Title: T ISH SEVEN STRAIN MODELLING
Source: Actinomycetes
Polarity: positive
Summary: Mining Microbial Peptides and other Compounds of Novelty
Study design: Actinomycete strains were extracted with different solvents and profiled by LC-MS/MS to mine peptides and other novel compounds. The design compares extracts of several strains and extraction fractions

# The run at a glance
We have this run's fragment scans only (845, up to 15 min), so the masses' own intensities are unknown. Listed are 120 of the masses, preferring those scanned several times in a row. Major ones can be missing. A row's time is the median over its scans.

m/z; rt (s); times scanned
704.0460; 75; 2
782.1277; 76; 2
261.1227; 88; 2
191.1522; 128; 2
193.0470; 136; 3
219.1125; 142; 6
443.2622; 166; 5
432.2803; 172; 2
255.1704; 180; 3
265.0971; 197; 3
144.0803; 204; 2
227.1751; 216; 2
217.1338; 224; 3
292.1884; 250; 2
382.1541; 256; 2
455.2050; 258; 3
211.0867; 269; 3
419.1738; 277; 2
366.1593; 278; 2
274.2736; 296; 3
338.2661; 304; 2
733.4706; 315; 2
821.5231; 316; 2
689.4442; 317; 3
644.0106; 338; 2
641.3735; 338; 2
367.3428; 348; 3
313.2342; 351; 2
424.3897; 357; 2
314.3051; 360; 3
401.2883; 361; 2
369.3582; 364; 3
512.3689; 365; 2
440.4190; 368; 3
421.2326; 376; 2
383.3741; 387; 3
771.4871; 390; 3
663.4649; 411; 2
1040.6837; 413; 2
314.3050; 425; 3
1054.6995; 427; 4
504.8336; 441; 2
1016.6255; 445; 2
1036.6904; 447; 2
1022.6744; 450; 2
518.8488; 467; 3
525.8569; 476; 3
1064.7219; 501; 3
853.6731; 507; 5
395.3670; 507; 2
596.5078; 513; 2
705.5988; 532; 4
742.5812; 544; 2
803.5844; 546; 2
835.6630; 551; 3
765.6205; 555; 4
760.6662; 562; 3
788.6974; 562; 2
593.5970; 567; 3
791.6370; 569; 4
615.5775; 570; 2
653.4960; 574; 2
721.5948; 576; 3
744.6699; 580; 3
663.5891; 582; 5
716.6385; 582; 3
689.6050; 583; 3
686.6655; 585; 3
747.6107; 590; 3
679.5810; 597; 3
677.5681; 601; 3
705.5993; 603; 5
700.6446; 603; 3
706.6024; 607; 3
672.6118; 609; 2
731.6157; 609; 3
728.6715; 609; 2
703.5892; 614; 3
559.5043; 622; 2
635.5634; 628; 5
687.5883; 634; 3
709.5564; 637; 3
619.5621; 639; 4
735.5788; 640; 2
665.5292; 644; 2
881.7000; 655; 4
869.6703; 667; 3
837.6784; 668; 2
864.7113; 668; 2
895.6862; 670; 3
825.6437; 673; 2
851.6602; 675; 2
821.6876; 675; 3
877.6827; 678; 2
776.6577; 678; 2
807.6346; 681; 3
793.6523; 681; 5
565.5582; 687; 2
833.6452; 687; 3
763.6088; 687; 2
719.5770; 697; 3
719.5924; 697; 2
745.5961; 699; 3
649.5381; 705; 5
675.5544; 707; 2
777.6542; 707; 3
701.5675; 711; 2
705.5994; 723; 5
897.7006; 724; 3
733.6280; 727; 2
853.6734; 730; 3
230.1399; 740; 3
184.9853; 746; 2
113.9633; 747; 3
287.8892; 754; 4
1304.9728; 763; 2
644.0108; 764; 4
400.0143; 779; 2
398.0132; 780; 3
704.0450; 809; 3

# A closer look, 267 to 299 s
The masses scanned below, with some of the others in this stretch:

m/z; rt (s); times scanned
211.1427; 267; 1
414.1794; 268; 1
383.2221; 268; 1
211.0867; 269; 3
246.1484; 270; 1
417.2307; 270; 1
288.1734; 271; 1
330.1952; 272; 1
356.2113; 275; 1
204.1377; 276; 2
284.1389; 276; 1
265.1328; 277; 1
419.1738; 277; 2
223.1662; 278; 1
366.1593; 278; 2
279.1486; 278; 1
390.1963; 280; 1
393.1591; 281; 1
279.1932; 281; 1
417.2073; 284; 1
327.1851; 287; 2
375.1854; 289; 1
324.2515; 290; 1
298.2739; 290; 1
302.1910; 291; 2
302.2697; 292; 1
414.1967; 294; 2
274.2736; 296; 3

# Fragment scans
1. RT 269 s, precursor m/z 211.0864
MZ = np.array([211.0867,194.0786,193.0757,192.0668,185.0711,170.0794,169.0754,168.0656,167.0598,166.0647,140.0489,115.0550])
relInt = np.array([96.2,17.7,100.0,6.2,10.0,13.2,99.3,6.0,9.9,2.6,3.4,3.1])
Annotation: Level 2: 1-acetyl beta carboline | C13H10N2O | [M+H]+ | CC(=O)c1nccc2c1[nH]c1ccccc12. Class: Harmala alkaloids.
Peaks: 211.0867 C13H11N2O+ (precursor); 193.0757 C13H9N2+; 185.0711 C11H9N2O+; 169.0754 C11H9N2+; 167.0598 C11H7N2+; 166.0647 C12H8N+

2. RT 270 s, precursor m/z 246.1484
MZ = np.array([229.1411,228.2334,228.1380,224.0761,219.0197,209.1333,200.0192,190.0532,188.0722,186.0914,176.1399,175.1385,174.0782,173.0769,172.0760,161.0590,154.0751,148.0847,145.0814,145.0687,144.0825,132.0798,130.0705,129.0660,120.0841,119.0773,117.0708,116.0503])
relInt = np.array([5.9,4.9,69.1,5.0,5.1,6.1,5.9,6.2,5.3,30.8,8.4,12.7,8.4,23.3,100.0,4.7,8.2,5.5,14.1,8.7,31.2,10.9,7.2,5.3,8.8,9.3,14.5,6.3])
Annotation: Ion C15H20NO2+, likely [M+H]+ of C15H19NO2; structure open. (p = 0.82).
Peaks: 228.1380 C15H18NO+; 186.0914 C12H12NO+; 172.0760 C11H10NO+; 161.0590 C10H9O2+; 132.0798 C9H10N+

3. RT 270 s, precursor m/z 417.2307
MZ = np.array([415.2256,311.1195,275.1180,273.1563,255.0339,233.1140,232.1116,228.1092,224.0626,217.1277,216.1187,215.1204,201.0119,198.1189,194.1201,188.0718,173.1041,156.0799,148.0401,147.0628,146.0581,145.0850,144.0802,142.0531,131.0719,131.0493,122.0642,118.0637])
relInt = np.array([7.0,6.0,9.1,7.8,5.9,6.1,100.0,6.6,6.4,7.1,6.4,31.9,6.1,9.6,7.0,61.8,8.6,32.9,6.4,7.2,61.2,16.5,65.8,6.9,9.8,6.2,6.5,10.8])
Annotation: By mass alone: 156.0799 C11H10N+, 144.0802 C10H10N+.

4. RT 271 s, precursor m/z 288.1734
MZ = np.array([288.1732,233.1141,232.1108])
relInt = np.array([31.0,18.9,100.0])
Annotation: Ion C21H22N+, likely [M+H]+ of C21H21N; structure open. (p = 0.78).
Peaks: 288.1732 C21H22N+ (precursor); 232.1108 C17H14N+

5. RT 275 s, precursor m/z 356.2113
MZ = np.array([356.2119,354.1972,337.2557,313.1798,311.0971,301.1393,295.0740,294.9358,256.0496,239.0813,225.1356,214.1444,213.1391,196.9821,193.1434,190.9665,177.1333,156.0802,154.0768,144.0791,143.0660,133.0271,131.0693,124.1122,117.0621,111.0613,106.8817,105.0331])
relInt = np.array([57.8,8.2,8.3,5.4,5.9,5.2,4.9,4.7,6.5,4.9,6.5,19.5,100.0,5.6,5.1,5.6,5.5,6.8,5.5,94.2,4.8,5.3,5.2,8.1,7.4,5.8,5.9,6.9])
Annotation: Tentative composition C24H26N3+. (p = 0.67).
Peaks: 356.2119 C24H26N3+ (precursor); 213.1391 C14H17N2+; 156.0802 C11H10N+; 144.0791 C10H10N+; 124.1122 C8H14N+

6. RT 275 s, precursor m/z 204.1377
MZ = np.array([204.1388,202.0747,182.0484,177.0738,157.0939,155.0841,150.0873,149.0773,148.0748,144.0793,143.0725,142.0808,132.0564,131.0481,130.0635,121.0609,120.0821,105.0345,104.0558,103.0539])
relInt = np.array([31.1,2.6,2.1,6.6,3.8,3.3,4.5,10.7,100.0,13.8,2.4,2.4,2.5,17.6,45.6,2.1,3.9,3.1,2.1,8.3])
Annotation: Ion C13H18NO+, likely [M+H]+ of C13H17NO; structure open. (p = 0.83).
Peaks: 204.1388 C13H18NO+ (precursor); 148.0748 C9H10NO+; 144.0793 C10H10N+; 131.0481 C9H7O+; 130.0635 C9H8N+; 103.0539 C8H7+

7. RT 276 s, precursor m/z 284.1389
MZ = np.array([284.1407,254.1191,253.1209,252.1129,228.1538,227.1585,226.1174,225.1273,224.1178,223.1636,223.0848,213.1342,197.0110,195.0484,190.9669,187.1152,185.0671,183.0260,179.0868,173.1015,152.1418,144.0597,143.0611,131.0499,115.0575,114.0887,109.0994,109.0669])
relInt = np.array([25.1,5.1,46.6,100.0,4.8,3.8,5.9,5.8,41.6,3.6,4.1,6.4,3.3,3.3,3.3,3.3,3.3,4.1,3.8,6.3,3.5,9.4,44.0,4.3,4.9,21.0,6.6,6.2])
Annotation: Ion C16H18N3O2+, likely [M+H]+ of C16H17N3O2; structure open. (p = 0.98).
Peaks: 284.1407 C16H18N3O2+ (precursor); 252.1129 C15H14N3O+; 224.1178 C14H14N3+; 223.0848 C14H11N2O+; 109.0994 C8H13+

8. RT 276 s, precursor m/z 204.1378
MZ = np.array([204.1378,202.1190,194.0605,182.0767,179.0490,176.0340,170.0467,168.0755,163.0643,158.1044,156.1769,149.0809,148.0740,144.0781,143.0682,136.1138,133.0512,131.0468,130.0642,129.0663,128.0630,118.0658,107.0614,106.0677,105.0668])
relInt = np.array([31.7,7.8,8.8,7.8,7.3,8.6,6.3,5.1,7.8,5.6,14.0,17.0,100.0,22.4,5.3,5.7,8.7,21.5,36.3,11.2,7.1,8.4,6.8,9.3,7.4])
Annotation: Ion C13H18NO+, likely [M+H]+ of C13H17NO; structure open. (p = 0.74).
Peaks: 204.1378 C13H18NO+ (precursor); 148.0740 C9H10NO+; 130.0642 C9H8N+; 118.0658 C8H8N+

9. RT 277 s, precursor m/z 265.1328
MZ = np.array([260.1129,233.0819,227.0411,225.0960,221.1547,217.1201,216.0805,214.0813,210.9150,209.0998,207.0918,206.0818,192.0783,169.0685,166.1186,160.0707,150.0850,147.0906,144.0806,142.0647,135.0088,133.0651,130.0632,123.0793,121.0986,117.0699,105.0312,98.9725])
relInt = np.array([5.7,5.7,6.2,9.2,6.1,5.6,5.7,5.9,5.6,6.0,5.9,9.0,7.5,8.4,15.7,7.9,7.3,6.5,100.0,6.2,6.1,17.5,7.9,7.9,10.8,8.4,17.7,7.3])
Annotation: Tentative composition C17H17N2O+. (p = 0.57).
Possible structures for C17H16N2O [M+H]+ (probability): N-[2-(1H-indol-3-yl)ethyl]benzamide, O=C(NCCc1c[nH]c2ccccc12)c1ccccc1 0.21; other 0.79
Peaks: 216.0805 C16H10N+; 207.0918 C14H11N2+; 192.0783 C14H10N+; 147.0906 C9H11N2+; 144.0806 C10H10N+; 142.0647 C10H8N+; 133.0651 C9H9O+; 130.0632 C9H8N+; 123.0793 C8H11O+; 117.0699 C9H9+

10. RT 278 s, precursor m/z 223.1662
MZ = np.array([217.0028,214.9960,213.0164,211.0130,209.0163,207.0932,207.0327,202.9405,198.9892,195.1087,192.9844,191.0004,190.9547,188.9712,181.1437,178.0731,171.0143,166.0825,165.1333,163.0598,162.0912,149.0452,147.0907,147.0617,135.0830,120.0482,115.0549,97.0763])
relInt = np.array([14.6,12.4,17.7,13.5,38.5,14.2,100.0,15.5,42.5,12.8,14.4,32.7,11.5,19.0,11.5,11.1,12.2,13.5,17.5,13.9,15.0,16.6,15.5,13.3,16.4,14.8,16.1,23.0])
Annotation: No confident match or formula.

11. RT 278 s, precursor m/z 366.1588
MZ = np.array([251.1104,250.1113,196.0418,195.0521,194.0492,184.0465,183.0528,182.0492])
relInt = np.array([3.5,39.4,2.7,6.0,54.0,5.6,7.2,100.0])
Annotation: Ion C16H24N5O3S+, likely [M+H]+ of C16H23N5O3S; structure open. (p = 0.92).
Possible structures for C16H23N5O3S [M+H]+ (probability): CSc1nc(NCC=C(C)C)c2ncn(C3CC(O)C(CO)O3)c2n1 (in silico) 0.19; other 0.81
Peaks: 250.1113 C11H16N5S+; 194.0492 C7H8N5S+; 184.0465 C5H6N5O3+; 182.0492 C6H8N5S+

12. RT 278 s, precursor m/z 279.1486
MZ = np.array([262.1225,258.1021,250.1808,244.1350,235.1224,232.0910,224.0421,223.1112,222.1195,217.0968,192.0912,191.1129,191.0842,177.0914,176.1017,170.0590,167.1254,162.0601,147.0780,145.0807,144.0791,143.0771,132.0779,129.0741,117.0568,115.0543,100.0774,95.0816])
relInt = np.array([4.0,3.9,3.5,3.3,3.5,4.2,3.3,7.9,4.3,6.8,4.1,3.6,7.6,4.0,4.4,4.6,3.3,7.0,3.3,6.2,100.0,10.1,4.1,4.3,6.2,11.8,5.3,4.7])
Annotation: Ion C18H19N2O+, likely [M+H]+ of C18H18N2O; structure open. (p = 0.89).
Possible structures for C18H18N2O [M+H]+ (probability): N-[2-(1H-indol-3-yl)ethyl]-2-phenylacetamide, O=C(Cc1ccccc1)NCCc1c[nH]c2ccccc12 0.48; other 0.52
Peaks: 223.1112 C16H15O+; 191.0842 C15H11+; 170.0590 C11H8NO+; 144.0791 C10H10N+; 115.0543 C9H7+

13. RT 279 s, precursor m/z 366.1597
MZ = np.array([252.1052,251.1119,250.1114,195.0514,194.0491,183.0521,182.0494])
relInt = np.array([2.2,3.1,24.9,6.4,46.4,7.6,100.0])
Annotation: Ion C16H24N5O3S+, likely [M+H]+ of C16H23N5O3S; structure open. (p = 0.91).
Possible structures for C16H23N5O3S [M+H]+ (probability): CSc1nc(NCC=C(C)C)c2ncn(C3CC(O)C(CO)O3)c2n1 (in silico) 0.19; other 0.81
Peaks: 250.1114 C11H16N5S+; 194.0491 C7H8N5S+; 182.0494 C6H8N5S+

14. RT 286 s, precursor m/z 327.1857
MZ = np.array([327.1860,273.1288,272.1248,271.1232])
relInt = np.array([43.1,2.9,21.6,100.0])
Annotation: Losses from the precursor: C4H8 to 271.1232. Tentative formulas, best first: C23H23N2+ 0.50.

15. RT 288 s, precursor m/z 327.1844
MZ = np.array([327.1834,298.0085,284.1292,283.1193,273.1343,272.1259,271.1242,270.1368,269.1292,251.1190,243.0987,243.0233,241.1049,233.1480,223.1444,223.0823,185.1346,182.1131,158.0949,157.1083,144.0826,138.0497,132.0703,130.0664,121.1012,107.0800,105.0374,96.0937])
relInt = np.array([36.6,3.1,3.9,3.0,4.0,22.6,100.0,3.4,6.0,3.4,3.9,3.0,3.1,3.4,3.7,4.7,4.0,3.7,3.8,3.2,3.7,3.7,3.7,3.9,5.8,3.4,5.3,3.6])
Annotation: Tentative composition C23H23N2+.

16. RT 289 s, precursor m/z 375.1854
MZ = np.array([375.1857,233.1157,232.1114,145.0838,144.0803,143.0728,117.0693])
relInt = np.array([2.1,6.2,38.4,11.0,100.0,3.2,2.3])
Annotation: By mass alone: 144.0803 C10H10N+. Tentative formulas, best first: C19H27N4O2S+ 0.16.

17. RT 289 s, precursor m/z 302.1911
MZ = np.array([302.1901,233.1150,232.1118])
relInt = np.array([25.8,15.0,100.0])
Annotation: Tentative composition C22H24N+. (p = 0.78).
Possible structures for C22H24N [M]+ (probability): CCCCC[n+]1ccc(-c2ccccc2)cc1-c1ccccc1 (in silico) 0.11; other 0.89
Peaks: 302.1901 C22H24N+ (precursor); 232.1118 C17H14N+

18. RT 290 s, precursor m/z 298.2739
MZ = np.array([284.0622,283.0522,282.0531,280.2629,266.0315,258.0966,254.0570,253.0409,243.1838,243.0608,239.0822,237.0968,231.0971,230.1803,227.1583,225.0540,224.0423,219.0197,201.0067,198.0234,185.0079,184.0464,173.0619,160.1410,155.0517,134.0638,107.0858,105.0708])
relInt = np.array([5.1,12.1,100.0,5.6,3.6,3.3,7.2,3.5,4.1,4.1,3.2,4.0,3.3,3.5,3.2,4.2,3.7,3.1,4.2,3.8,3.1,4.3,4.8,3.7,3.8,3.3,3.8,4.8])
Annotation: Tentative composition C18H36NO2+. Some main peaks are unassigned, so the spectrum may be mixed.

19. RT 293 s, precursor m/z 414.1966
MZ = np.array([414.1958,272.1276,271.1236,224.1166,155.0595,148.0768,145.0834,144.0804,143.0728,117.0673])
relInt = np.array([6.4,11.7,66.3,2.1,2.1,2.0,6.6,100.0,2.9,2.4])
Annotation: By mass alone: 144.0804 C10H10N+.

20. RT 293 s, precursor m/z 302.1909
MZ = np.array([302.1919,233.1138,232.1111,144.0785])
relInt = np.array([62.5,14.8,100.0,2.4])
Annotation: Tentative formulas, best first: C22H24N+ 0.71.

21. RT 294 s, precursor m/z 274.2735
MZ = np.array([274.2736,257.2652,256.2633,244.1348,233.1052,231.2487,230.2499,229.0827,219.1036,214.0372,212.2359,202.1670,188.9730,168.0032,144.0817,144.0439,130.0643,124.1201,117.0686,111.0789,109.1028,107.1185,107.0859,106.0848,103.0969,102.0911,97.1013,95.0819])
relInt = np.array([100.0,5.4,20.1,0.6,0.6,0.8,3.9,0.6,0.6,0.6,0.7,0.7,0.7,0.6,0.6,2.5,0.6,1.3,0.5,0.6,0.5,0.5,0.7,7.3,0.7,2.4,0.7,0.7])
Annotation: Tentatively Lauryldiethanolamine, CCCCCCCCCCCCN(CCO)CCO or a related isomer (C16H35NO2, [M+H]+). (p = 0.65).
Peaks: 274.2736 C16H36NO2+ (precursor); 256.2633 C16H34NO+; 106.0848 C4H12NO2+; 102.0911 C5H12NO+

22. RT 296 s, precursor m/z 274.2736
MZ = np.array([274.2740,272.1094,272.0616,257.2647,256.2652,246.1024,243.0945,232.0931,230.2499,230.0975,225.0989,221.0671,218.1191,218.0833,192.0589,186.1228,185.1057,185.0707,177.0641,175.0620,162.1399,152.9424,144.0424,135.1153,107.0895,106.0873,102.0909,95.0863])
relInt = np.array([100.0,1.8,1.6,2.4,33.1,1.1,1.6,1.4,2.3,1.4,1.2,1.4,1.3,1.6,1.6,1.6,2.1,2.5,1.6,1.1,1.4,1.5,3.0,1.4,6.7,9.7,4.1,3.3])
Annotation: Ion C16H36NO2+, likely [M+H]+ of C16H35NO2; structure open.

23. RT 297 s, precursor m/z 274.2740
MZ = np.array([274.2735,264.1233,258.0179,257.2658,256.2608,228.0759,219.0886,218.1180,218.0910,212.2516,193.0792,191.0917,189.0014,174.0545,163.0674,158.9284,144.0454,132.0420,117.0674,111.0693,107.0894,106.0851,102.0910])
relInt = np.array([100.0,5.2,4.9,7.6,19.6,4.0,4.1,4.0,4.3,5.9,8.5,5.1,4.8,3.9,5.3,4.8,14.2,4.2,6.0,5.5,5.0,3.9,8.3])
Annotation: Ion formula C16H36NO2+; adduct and structure open.

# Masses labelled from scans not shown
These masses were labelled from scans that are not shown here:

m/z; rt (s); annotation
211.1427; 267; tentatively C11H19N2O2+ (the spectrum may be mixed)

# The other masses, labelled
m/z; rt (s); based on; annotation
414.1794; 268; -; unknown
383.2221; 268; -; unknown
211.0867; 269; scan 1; putatively 1-acetyl beta carboline, C13H10N2O [M+H]+
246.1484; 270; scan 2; probably C15H19NO2 [M+H]+
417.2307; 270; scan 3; unknown
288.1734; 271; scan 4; probably C21H21N [M+H]+
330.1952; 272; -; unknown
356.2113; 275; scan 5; tentatively C24H26N3+
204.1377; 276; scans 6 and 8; probably C13H17NO [M+H]+
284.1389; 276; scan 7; probably C16H17N3O2 [M+H]+
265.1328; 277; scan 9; tentatively C17H17N2O+
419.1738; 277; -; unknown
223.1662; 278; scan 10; unknown
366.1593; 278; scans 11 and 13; probably C16H23N5O3S [M+H]+
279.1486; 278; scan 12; probably C18H18N2O [M+H]+
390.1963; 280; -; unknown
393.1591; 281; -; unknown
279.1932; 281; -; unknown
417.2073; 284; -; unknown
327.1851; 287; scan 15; tentatively C23H23N2+
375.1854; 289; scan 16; unknown
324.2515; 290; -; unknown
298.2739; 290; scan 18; tentatively C18H36NO2+ (the spectrum may be mixed)
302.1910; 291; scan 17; tentatively C22H24N+
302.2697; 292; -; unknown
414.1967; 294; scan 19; unknown
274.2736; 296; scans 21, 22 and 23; tentatively Lauryldiethanolamine or an isomer, C16H35NO2 [M+H]+, usually a lab contaminant